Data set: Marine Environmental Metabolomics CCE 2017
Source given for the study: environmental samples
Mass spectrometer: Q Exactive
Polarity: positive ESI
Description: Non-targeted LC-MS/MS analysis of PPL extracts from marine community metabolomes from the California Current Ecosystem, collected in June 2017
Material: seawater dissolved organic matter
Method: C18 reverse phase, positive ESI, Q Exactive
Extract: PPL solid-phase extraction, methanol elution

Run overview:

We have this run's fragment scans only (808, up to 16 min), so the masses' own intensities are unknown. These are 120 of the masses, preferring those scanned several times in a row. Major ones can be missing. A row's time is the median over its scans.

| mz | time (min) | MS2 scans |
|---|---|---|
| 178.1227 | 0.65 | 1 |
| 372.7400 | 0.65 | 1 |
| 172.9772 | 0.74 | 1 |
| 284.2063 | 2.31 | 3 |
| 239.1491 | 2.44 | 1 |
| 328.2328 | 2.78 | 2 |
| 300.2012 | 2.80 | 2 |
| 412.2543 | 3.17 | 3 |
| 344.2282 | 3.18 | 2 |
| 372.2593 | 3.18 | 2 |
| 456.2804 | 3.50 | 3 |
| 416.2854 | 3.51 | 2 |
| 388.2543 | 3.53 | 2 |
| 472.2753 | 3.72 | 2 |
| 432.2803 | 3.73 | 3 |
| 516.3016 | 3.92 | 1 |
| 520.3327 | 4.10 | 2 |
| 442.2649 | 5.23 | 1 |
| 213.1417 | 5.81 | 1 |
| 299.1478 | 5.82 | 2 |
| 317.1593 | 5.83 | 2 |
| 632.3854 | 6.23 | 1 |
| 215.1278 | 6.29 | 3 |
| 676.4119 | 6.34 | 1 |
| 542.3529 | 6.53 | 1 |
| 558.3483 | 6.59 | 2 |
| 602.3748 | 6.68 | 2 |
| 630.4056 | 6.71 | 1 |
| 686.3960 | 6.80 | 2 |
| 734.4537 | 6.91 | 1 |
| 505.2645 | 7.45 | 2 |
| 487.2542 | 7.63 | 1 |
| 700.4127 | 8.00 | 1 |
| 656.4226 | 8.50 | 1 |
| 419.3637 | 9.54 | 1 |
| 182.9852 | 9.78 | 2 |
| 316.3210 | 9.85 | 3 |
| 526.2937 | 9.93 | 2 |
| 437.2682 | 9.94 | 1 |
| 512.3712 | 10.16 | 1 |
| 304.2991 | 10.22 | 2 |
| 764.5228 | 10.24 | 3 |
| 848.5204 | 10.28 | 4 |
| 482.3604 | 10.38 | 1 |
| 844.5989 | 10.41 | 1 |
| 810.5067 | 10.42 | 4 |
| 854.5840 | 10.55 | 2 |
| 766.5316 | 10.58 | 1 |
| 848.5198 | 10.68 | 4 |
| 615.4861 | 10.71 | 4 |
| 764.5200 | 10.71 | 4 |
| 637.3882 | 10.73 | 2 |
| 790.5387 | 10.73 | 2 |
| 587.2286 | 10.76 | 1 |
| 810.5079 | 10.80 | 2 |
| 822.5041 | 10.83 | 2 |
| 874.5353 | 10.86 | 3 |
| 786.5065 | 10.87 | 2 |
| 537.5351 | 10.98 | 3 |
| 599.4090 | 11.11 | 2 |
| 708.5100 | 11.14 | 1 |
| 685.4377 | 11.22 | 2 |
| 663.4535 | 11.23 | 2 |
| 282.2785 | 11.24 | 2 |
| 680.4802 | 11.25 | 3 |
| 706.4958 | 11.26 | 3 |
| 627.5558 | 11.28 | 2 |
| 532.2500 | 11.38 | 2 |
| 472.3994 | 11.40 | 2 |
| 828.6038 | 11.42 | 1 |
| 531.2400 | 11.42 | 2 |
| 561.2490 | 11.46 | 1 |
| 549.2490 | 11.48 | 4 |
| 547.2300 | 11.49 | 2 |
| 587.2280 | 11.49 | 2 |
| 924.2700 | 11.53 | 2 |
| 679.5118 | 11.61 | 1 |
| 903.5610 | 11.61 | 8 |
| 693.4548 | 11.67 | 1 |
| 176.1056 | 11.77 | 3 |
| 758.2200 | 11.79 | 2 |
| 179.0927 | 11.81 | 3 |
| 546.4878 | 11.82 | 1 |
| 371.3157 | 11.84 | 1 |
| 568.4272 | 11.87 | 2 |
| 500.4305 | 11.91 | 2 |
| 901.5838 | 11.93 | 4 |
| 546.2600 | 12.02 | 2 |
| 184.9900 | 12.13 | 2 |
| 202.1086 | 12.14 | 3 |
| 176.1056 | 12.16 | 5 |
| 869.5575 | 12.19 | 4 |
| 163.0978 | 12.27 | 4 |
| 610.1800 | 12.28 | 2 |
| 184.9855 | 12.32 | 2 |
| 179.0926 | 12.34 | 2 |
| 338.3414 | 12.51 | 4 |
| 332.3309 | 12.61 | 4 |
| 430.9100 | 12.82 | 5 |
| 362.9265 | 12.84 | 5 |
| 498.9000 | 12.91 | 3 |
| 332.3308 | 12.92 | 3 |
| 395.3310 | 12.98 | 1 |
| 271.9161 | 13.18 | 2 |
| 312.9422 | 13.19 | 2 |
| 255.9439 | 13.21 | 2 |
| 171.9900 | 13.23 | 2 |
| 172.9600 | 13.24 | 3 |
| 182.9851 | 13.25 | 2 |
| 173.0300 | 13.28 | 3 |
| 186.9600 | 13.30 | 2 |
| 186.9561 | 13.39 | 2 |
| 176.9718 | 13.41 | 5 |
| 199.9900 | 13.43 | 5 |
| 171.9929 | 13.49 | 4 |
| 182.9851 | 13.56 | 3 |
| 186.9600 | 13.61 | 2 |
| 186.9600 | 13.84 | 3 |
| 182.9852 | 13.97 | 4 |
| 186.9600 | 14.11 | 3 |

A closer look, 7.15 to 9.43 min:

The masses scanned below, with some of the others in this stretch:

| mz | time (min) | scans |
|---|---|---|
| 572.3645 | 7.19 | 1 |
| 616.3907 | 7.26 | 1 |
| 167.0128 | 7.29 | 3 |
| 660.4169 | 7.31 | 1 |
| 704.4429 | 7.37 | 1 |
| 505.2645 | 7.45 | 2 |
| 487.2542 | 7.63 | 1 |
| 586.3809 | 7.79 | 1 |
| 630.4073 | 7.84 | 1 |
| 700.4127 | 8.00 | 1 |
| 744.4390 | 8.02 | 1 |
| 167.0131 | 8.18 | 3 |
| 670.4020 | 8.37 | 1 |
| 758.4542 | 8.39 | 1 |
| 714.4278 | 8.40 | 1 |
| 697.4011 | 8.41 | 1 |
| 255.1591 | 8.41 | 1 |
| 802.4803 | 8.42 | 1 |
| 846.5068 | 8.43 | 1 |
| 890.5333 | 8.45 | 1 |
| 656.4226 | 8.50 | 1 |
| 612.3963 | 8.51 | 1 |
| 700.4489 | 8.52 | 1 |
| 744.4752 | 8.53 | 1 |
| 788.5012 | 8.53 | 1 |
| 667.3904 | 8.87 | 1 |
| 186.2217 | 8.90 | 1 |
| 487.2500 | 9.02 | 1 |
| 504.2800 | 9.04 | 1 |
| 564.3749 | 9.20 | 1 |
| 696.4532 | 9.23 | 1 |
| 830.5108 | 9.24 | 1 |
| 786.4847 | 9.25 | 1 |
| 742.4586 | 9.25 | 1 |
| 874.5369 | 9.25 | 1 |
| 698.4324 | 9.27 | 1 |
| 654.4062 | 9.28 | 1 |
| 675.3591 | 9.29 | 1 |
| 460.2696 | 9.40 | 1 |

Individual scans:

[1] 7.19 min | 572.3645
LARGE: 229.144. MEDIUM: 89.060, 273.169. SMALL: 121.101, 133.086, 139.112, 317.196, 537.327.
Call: Tentatively O=C(CCCCCCCCC(=O)OCCOCCOCCOCCO)OCCOCCOCCOCCO (C26H50O12, [M+NH4]+).
Candidates for C26H50O12 [M+NH4]+, with the chance of each: O=C(CCCCCCCCC(=O)OCCOCCOCCOCCO)OCCOCCOCCOCCO (0.67); other (0.33)
Peak formulas, by exact mass: 89.060: C4H9O2+; 121.101: C9H13+; 133.086: C6H13O3+; 139.112: C9H15O+; 229.144: C12H21O4+; 273.169: C14H25O5+; 537.327: C26H49O11+

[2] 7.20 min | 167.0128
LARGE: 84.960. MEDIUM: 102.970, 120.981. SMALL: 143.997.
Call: Reads as inorganic or metal-containing ion.

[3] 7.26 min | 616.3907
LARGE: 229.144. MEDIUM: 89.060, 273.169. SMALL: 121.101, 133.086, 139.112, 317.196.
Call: Ion C28H58NO13+, likely [M+NH4]+ of C28H54O13; structure open.
Candidates for C28H54O13 [M+NH4]+, with the chance of each: O=C(CCCCCCCCC(=O)OCCOCCOCCOCCOCCO)OCCOCCOCCOCCO (in silico) (0.09); O=C(O)CCCCCCCCC(=O)OCCOCCOCCOCCOCCOCCOCCOCCOCCO (in silico) (0.07); other (0.84)
Peak formulas, by exact mass: 89.060: C4H9O2+; 121.101: C9H13+; 133.086: C6H13O3+; 139.112: C9H15O+; 229.144: C12H21O4+; 273.169: C14H25O5+; 317.196: C16H29O6+

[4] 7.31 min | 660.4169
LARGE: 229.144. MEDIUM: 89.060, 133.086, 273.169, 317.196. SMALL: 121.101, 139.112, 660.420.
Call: Ion C30H62NO14+, likely [M+NH4]+ of C30H58O14; structure open.
Candidates for C30H58O14 [M+NH4]+, with the chance of each: O=C(CCCCCCCCC(=O)OCCOCCOCCOCCOCCO)OCCOCCOCCOCCOCCO (in silico) (0.11); O=C(O)CCCCCCCCC(=O)OCCOCCOCCOCCOCCOCCOCCOCCOCCOCCO (in silico) (0.05); other (0.84)
Peak formulas, by exact mass: 89.060: C4H9O2+; 121.101: C9H13+; 133.086: C6H13O3+; 139.112: C9H15O+; 229.144: C12H21O4+; 273.169: C14H25O5+; 317.196: C16H29O6+; 660.420: C30H62NO14+ (precursor)

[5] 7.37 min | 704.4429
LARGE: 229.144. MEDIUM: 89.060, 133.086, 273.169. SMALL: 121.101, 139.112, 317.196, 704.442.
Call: Ion C32H66NO15+, likely [M+NH4]+ of C32H62O15; structure open.
Candidates for C32H62O15 [M+NH4]+, with the chance of each: O=C(O)CCCCCCCCC(=O)OCCOCCOCCOCCOCCOCCOCCOCCOCCOCCOCCO (in silico) (0.12); O=C(CCCCCCCCC(=O)OCCOCCOCCOCCOCCOCCO)OCCOCCOCCOCCOCCO (in silico) (0.04); other (0.84)
Peak formulas, by exact mass: 89.060: C4H9O2+; 121.101: C9H13+; 133.086: C6H13O3+; 139.112: C9H15O+; 229.144: C12H21O4+; 273.169: C14H25O5+; 317.196: C16H29O6+; 704.442: C32H66NO15+ (precursor)

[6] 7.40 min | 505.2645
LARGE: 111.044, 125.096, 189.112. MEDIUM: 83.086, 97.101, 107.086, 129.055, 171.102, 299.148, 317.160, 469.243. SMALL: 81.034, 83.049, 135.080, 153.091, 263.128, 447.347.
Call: Ion formula C24H41O11+; adduct and structure open.
Peak formulas, by exact mass: 81.034: C5H5O+; 83.049: C5H7O+; 83.086: C6H11+; 97.101: C7H13+; 107.086: C8H11+; 111.044: C6H7O2+; 125.096: C8H13O+; 129.055: C6H9O3+; 135.080: C9H11O+; 153.091: C9H13O2+; 171.102: C9H15O3+; 189.112: C9H17O4+; 263.128: C15H19O4+; 299.148: C15H23O6+; 317.160: C15H25O7+; 469.243: C24H37O9+

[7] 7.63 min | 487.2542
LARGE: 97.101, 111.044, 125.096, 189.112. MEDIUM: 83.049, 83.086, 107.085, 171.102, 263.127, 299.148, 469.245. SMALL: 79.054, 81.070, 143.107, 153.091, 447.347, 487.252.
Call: Tentative composition C24H39O10+.
Peak formulas, by exact mass: 79.054: C6H7+; 81.070: C6H9+; 83.049: C5H7O+; 83.086: C6H11+; 97.101: C7H13+; 107.085: C8H11+; 111.044: C6H7O2+; 125.096: C8H13O+; 143.107: C8H15O2+; 153.091: C9H13O2+; 171.102: C9H15O3+; 189.112: C9H17O4+; 263.127: C15H19O4+; 299.148: C15H23O6+; 469.245: C24H37O9+; 487.252: C24H39O10+ (precursor)

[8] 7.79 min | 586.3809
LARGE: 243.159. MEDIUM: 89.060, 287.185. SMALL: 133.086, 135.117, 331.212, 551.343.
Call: Ion C27H56NO12+, likely [M+NH4]+ of C27H52O12; structure open.
Candidates for C27H52O12 [M+NH4]+, with the chance of each: O=C(CCCCCCCCCC(=O)OCCOCCOCCOCCO)OCCOCCOCCOCCO (in silico) (0.15); other (0.85)
Peak formulas, by exact mass: 89.060: C4H9O2+; 133.086: C6H13O3+; 135.117: C10H15+; 243.159: C13H23O4+; 287.185: C15H27O5+; 551.343: C27H51O11+

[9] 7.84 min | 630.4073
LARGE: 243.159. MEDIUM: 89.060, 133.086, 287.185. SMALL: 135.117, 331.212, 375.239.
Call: Ion C29H60NO13+, likely [M+NH4]+ of C29H56O13; structure open.
Candidates for C29H56O13 [M+NH4]+, with the chance of each: O=C(O)CCCCCCCCCC(=O)OCCOCCOCCOCCOCCOCCOCCOCCOCCO (in silico) (0.09); O=C(CCCCCCCCCC(=O)OCCOCCOCCOCCOCCO)OCCOCCOCCOCCO (in silico) (0.03); other (0.88)
Peak formulas, by exact mass: 89.060: C4H9O2+; 133.086: C6H13O3+; 135.117: C10H15+; 243.159: C13H23O4+; 287.185: C15H27O5+; 331.212: C17H31O6+

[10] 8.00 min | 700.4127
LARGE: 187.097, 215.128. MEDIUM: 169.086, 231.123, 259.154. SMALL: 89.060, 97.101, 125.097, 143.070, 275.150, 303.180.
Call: Ion C32H62NO15+, likely [M+NH4]+ of C32H58O15; structure open.
Peak formulas, by exact mass: 89.060: C4H9O2+; 97.101: C7H13+; 125.097: C8H13O+; 143.070: C7H11O3+; 169.086: C9H13O3+; 187.097: C9H15O4+; 215.128: C11H19O4+; 231.123: C11H19O5+; 259.154: C13H23O5+; 275.150: C13H23O6+; 303.180: C15H27O6+

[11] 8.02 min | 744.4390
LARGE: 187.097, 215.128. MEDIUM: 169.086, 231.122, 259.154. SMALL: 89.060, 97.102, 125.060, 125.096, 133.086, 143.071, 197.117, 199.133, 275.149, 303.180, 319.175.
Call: Tentatively O=C(CCCCCCC(=O)OCCOCCOCCOC(=O)CCCCCCC(=O)OCCOCCOCCO)OCCOCCOCCO or a related isomer (C34H62O16, [M+NH4]+).
Peak formulas, by exact mass: 89.060: C4H9O2+; 97.102: C7H13+; 125.060: C7H9O2+; 125.096: C8H13O+; 133.086: C6H13O3+; 143.071: C7H11O3+; 169.086: C9H13O3+; 187.097: C9H15O4+; 197.117: C11H17O3+; 199.133: C11H19O3+; 215.128: C11H19O4+; 231.122: C11H19O5+; 259.154: C13H23O5+; 275.149: C13H23O6+; 303.180: C15H27O6+; 319.175: C15H27O7+

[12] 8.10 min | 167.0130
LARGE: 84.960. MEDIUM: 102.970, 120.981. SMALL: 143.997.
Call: Reads as inorganic or metal-containing ion.

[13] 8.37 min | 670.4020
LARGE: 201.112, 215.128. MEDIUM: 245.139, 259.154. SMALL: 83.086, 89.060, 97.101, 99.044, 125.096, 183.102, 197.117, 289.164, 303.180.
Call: Ion C31H60NO14+, likely [M+NH4]+ of C31H56O14; structure open.
Candidates for C31H56O14 [M+NH4]+, with the chance of each: O=C(O)CCCCCCCC(=O)OCCOCCOCCOCCOCCOCCOCCOC(=O)CCCCCCC(=O)O (in silico) (0.19); other (0.81)
Peak formulas, by exact mass: 83.086: C6H11+; 89.060: C4H9O2+; 97.101: C7H13+; 99.044: C5H7O2+; 125.096: C8H13O+; 183.102: C10H15O3+; 197.117: C11H17O3+; 201.112: C10H17O4+; 215.128: C11H19O4+; 245.139: C12H21O5+; 259.154: C13H23O5+; 289.164: C14H25O6+; 303.180: C15H27O6+

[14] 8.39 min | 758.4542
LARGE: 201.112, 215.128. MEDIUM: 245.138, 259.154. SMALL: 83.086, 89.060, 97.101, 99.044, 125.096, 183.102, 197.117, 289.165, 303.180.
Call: Ion C35H68NO16+, likely [M+NH4]+ of C35H64O16; structure open.
Candidates for C35H64O16 [M+NH4]+, with the chance of each: O=C(O)CCCCCCCC(=O)OCCOCCOCCOCCOCCOCCOCCOCCOCCOC(=O)CCCCCCC(=O)O (in silico) (0.15); other (0.85)
Peak formulas, by exact mass: 83.086: C6H11+; 89.060: C4H9O2+; 97.101: C7H13+; 99.044: C5H7O2+; 125.096: C8H13O+; 183.102: C10H15O3+; 197.117: C11H17O3+; 201.112: C10H17O4+; 215.128: C11H19O4+; 245.138: C12H21O5+; 259.154: C13H23O5+; 289.165: C14H25O6+; 303.180: C15H27O6+

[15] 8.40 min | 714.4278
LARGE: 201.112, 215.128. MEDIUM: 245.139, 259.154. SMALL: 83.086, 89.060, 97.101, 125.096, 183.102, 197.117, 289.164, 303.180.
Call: Ion C33H64NO15+, likely [M+NH4]+ of C33H60O15; structure open. Class: Carboxylic acids and derivatives.
Candidates for C33H60O15 [M+NH4]+, with the chance of each: O=C(O)CCCCCCCC(=O)OCCOCCOCCOCCOCCOCCOCCOCCOC(=O)CCCCCCC(=O)O (in silico) (0.17); other (0.83)
Peak formulas, by exact mass: 83.086: C6H11+; 89.060: C4H9O2+; 97.101: C7H13+; 125.096: C8H13O+; 183.102: C10H15O3+; 197.117: C11H17O3+; 201.112: C10H17O4+; 215.128: C11H19O4+; 245.139: C12H21O5+; 259.154: C13H23O5+; 289.164: C14H25O6+; 303.180: C15H27O6+

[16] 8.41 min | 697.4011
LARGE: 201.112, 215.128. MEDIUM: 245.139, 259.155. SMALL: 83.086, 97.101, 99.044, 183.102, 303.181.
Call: Comes out with scan 15, and together they fit one molecule, C33H60O15, as [M+NH4]+ there and [M+H]+ here. The ion is then C33H61O15+.
Peak formulas, by exact mass: 83.086: C6H11+; 97.101: C7H13+; 99.044: C5H7O2+; 183.102: C10H15O3+; 201.112: C10H17O4+; 215.128: C11H19O4+; 245.139: C12H21O5+; 259.155: C13H23O5+; 303.181: C15H27O6+

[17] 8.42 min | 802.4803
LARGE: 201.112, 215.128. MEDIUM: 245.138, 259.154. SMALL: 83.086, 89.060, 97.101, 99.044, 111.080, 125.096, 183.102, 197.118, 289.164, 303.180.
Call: Ion C37H72NO17+, likely [M+NH4]+ of C37H68O17; structure open.
Candidates for C37H68O17 [M+NH4]+, with the chance of each: O=C(O)CCCCCCCC(=O)OCCOCCOCCOCCOCCOCCOCCOCCOCCOCCOC(=O)CCCCCCC(=O)O (in silico) (0.20); other (0.80)
Peak formulas, by exact mass: 83.086: C6H11+; 89.060: C4H9O2+; 97.101: C7H13+; 99.044: C5H7O2+; 111.080: C7H11O+; 125.096: C8H13O+; 183.102: C10H15O3+; 197.118: C11H17O3+; 201.112: C10H17O4+; 215.128: C11H19O4+; 245.138: C12H21O5+; 259.154: C13H23O5+; 289.164: C14H25O6+; 303.180: C15H27O6+

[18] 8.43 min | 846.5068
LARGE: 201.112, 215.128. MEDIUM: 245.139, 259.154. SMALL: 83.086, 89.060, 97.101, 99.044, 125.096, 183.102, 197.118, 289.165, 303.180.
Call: Ion C39H76NO18+, likely [M+NH4]+ of C39H72O18; structure open.
Candidates for C39H72O18 [M+NH4]+, with the chance of each: O=C(O)CCCCCCCC(=O)OCCOCCOCCOCCOCCOCCOCCOCCOCCOCCOCCOC(=O)CCCCCCC(=O)O (in silico) (0.22); other (0.78)
Peak formulas, by exact mass: 83.086: C6H11+; 89.060: C4H9O2+; 97.101: C7H13+; 99.044: C5H7O2+; 125.096: C8H13O+; 183.102: C10H15O3+; 197.118: C11H17O3+; 201.112: C10H17O4+; 215.128: C11H19O4+; 245.139: C12H21O5+; 259.154: C13H23O5+; 289.165: C14H25O6+; 303.180: C15H27O6+

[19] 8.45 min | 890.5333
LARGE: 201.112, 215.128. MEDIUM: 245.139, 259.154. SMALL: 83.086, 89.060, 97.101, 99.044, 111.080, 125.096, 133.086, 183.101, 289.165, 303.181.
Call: Tentative composition C41H80NO19+.
Candidates for C41H76O19 [M+NH4]+, with the chance of each: O=C(O)CCCCCCCC(=O)OCCOCCOCCOCCOCCOCCOCCOCCOCCOCCOCCOCCOC(=O)CCCCCCC(=O)O (in silico) (0.13); other (0.87)
Peak formulas, by exact mass: 83.086: C6H11+; 89.060: C4H9O2+; 97.101: C7H13+; 99.044: C5H7O2+; 111.080: C7H11O+; 125.096: C8H13O+; 133.086: C6H13O3+; 183.101: C10H15O3+; 201.112: C10H17O4+; 215.128: C11H19O4+; 245.139: C12H21O5+; 259.154: C13H23O5+; 289.165: C14H25O6+; 303.181: C15H27O6+

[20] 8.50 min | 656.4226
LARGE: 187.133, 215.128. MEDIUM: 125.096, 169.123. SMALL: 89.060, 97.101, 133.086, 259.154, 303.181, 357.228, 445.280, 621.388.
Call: Ion C31H62NO13+, likely [M+NH4]+ of C31H58O13; structure open.
Peak formulas, by exact mass: 89.060: C4H9O2+; 97.101: C7H13+; 125.096: C8H13O+; 133.086: C6H13O3+; 169.123: C10H17O2+; 187.133: C10H19O3+; 215.128: C11H19O4+; 259.154: C13H23O5+; 303.181: C15H27O6+; 357.228: C19H33O6+

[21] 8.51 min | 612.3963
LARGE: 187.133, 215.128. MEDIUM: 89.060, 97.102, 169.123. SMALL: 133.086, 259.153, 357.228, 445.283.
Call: Ion C29H58NO12+, likely [M+NH4]+ of C29H54O12; structure open.
Peak formulas, by exact mass: 89.060: C4H9O2+; 97.102: C7H13+; 133.086: C6H13O3+; 169.123: C10H17O2+; 187.133: C10H19O3+; 215.128: C11H19O4+; 259.153: C13H23O5+

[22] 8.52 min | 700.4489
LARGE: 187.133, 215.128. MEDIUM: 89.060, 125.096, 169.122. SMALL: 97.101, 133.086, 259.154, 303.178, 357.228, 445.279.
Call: Ion C33H66NO14+, likely [M+NH4]+ of C33H62O14; structure open.
Peak formulas, by exact mass: 89.060: C4H9O2+; 97.101: C7H13+; 125.096: C8H13O+; 133.086: C6H13O3+; 169.122: C10H17O2+; 187.133: C10H19O3+; 215.128: C11H19O4+; 259.154: C13H23O5+; 357.228: C19H33O6+

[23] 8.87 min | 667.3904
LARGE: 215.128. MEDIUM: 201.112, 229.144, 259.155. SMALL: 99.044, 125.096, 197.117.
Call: Ranked ion formulas (unconfirmed): C32H59O14+, score 0.79. If right, neutral C32H58O14, [M+H]+. If C32H59O14+: fragment formulas: 259.155 C13H23O5+, 229.144 C12H21O4+, 215.128 C11H19O4+, 201.112 C10H17O4+, 197.117 C11H17O3+, 125.096 C8H13O+, 99.044 C5H7O2+. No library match.

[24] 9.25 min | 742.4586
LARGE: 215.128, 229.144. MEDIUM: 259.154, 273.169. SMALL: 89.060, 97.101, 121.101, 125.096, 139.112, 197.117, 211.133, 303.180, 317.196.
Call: Ion C35H68NO15+, likely [M+NH4]+ of C35H64O15; structure open.
Candidates for C35H64O15 [M+NH4]+, with the chance of each: O=C(O)CCCCCCCCC(=O)OCCOCCOCCOCCOCCOCCOCCOCCOC(=O)CCCCCCCC(=O)O (in silico) (0.13); other (0.87)
Peak formulas, by exact mass: 89.060: C4H9O2+; 97.101: C7H13+; 121.101: C9H13+; 125.096: C8H13O+; 139.112: C9H15O+; 197.117: C11H17O3+; 211.133: C12H19O3+; 215.128: C11H19O4+; 229.144: C12H21O4+; 259.154: C13H23O5+; 273.169: C14H25O5+; 303.180: C15H27O6+; 317.196: C16H29O6+

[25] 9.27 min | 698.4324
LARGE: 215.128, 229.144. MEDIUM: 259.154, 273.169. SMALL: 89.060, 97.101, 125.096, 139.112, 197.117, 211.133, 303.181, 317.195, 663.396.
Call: Ion C33H64NO14+, likely [M+NH4]+ of C33H60O14; structure open.
Candidates for C33H60O14 [M+NH4]+, with the chance of each: O=C(O)CCCCCCCCC(=O)OCCOCCOCCOCCOCCOCCOCCOC(=O)CCCCCCCC(=O)O (in silico) (0.21); other (0.79)
Peak formulas, by exact mass: 89.060: C4H9O2+; 97.101: C7H13+; 125.096: C8H13O+; 139.112: C9H15O+; 197.117: C11H17O3+; 211.133: C12H19O3+; 215.128: C11H19O4+; 229.144: C12H21O4+; 259.154: C13H23O5+; 273.169: C14H25O5+; 303.181: C15H27O6+; 317.195: C16H29O6+; 663.396: C33H59O13+

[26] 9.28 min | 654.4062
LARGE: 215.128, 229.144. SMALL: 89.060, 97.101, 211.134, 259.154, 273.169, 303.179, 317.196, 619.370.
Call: Ion C31H60NO13+, likely [M+NH4]+ of C31H56O13; structure open. Class: Carboxylic acids and derivatives.
Candidates for C31H56O13 [M+NH4]+, with the chance of each: O=C(O)CCCCCCCCC(=O)OCCOCCOCCOCCOCCOCCOC(=O)CCCCCCCC(=O)O (in silico) (0.22); other (0.78)
Peak formulas, by exact mass: 89.060: C4H9O2+; 97.101: C7H13+; 211.134: C12H19O3+; 215.128: C11H19O4+; 229.144: C12H21O4+; 259.154: C13H23O5+; 273.169: C14H25O5+; 317.196: C16H29O6+; 619.370: C31H55O12+

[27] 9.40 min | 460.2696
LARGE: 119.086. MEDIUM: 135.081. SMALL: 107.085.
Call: Level 4: C26H38NO6+.
Peak formulas, by exact mass: 107.085: C8H11+; 119.086: C9H11+; 135.081: C9H11O+

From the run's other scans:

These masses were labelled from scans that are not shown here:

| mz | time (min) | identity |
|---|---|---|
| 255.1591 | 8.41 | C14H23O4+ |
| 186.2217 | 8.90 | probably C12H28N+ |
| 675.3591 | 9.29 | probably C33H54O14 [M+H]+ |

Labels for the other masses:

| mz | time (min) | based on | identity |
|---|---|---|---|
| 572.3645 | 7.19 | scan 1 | tentatively O=C(CCCCCCCCC(=O)OCCOCCOCCOCCO)OCCOCCOCCOCCO, C26H50O12 [M+NH4]+, usually a lab contaminant |
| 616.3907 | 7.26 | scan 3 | probably C28H54O13 [M+NH4]+ |
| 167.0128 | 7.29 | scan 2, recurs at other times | probably an inorganic or metal-containing ion (perhaps background, or a peak's tail) |
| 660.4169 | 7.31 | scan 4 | probably C30H58O14 [M+NH4]+ |
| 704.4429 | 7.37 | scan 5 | probably C32H62O15 [M+NH4]+ |
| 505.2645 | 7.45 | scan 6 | C24H41O11+ |
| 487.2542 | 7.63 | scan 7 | tentatively C24H39O10+ |
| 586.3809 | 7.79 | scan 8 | probably C27H52O12 [M+NH4]+ |
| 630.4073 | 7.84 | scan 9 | probably C29H56O13 [M+NH4]+ |
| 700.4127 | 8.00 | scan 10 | probably C32H58O15 [M+NH4]+ |
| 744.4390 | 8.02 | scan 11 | tentatively O=C(CCCCCCC(=O)OCCOCCOCCOC(=O)CCCCCCC(=O)OCCOCCOCCO)OCCOCCOCCO or an isomer, C34H62O16 [M+NH4]+, usually a lab contaminant |
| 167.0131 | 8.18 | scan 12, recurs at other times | probably an inorganic or metal-containing ion (perhaps background, or a peak's tail) |
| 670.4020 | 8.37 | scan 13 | probably C31H56O14 [M+NH4]+, in a PEG-type series, so probably a contaminant |
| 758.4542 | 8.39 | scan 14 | probably C35H64O16 [M+NH4]+, in a PEG-type series, so probably a contaminant |
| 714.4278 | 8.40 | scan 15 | probably C33H60O15 [M+NH4]+, in a PEG-type series, so probably a contaminant |
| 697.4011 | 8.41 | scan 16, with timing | probably [M+H]+ of the molecule that gives 714.4278 (C33H60O15), in a PEG-type series, so probably a contaminant |
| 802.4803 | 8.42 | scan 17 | probably C37H68O17 [M+NH4]+, in a PEG-type series, so probably a contaminant |
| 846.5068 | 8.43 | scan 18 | probably C39H72O18 [M+NH4]+, in a PEG-type series, so probably a contaminant |
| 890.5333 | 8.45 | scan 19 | tentatively C41H80NO19+, in a PEG-type series, so probably a contaminant |
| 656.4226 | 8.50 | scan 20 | probably C31H58O13 [M+NH4]+, in a PEG-type series, so probably a contaminant |
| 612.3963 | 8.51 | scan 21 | probably C29H54O12 [M+NH4]+, in a PEG-type series, so probably a contaminant |
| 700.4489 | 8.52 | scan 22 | probably C33H62O14 [M+NH4]+, in a PEG-type series, so probably a contaminant |
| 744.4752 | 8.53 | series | likely an ethoxylated polymer, one of a series 44.026 Da apart in neutral mass |
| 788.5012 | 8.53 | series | likely an ethoxylated polymer, one of a series 44.026 Da apart in neutral mass |
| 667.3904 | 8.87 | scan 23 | unknown |
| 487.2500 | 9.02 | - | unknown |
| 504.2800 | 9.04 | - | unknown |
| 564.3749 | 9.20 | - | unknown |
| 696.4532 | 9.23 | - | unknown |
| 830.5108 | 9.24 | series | likely an ethoxylated polymer, one of a series 44.026 Da apart in neutral mass |
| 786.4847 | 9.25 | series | likely an ethoxylated polymer, one of a series 44.026 Da apart in neutral mass |
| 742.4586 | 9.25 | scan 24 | probably C35H64O15 [M+NH4]+, in a PEG-type series, so probably a contaminant |
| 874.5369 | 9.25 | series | likely an ethoxylated polymer, one of a series 44.026 Da apart in neutral mass |
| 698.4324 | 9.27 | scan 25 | probably C33H60O14 [M+NH4]+, in a PEG-type series, so probably a contaminant |
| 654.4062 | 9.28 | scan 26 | probably C31H56O13 [M+NH4]+, in a PEG-type series, so probably a contaminant |
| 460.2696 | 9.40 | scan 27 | C26H38NO6+ |

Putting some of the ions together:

- At 8.40 min, 2 masses probably come from one molecule, C33H60O15, in a PEG-type series, so probably a contaminant: 714.4278 [M+NH4]+ and 697.4011 [M+H]+.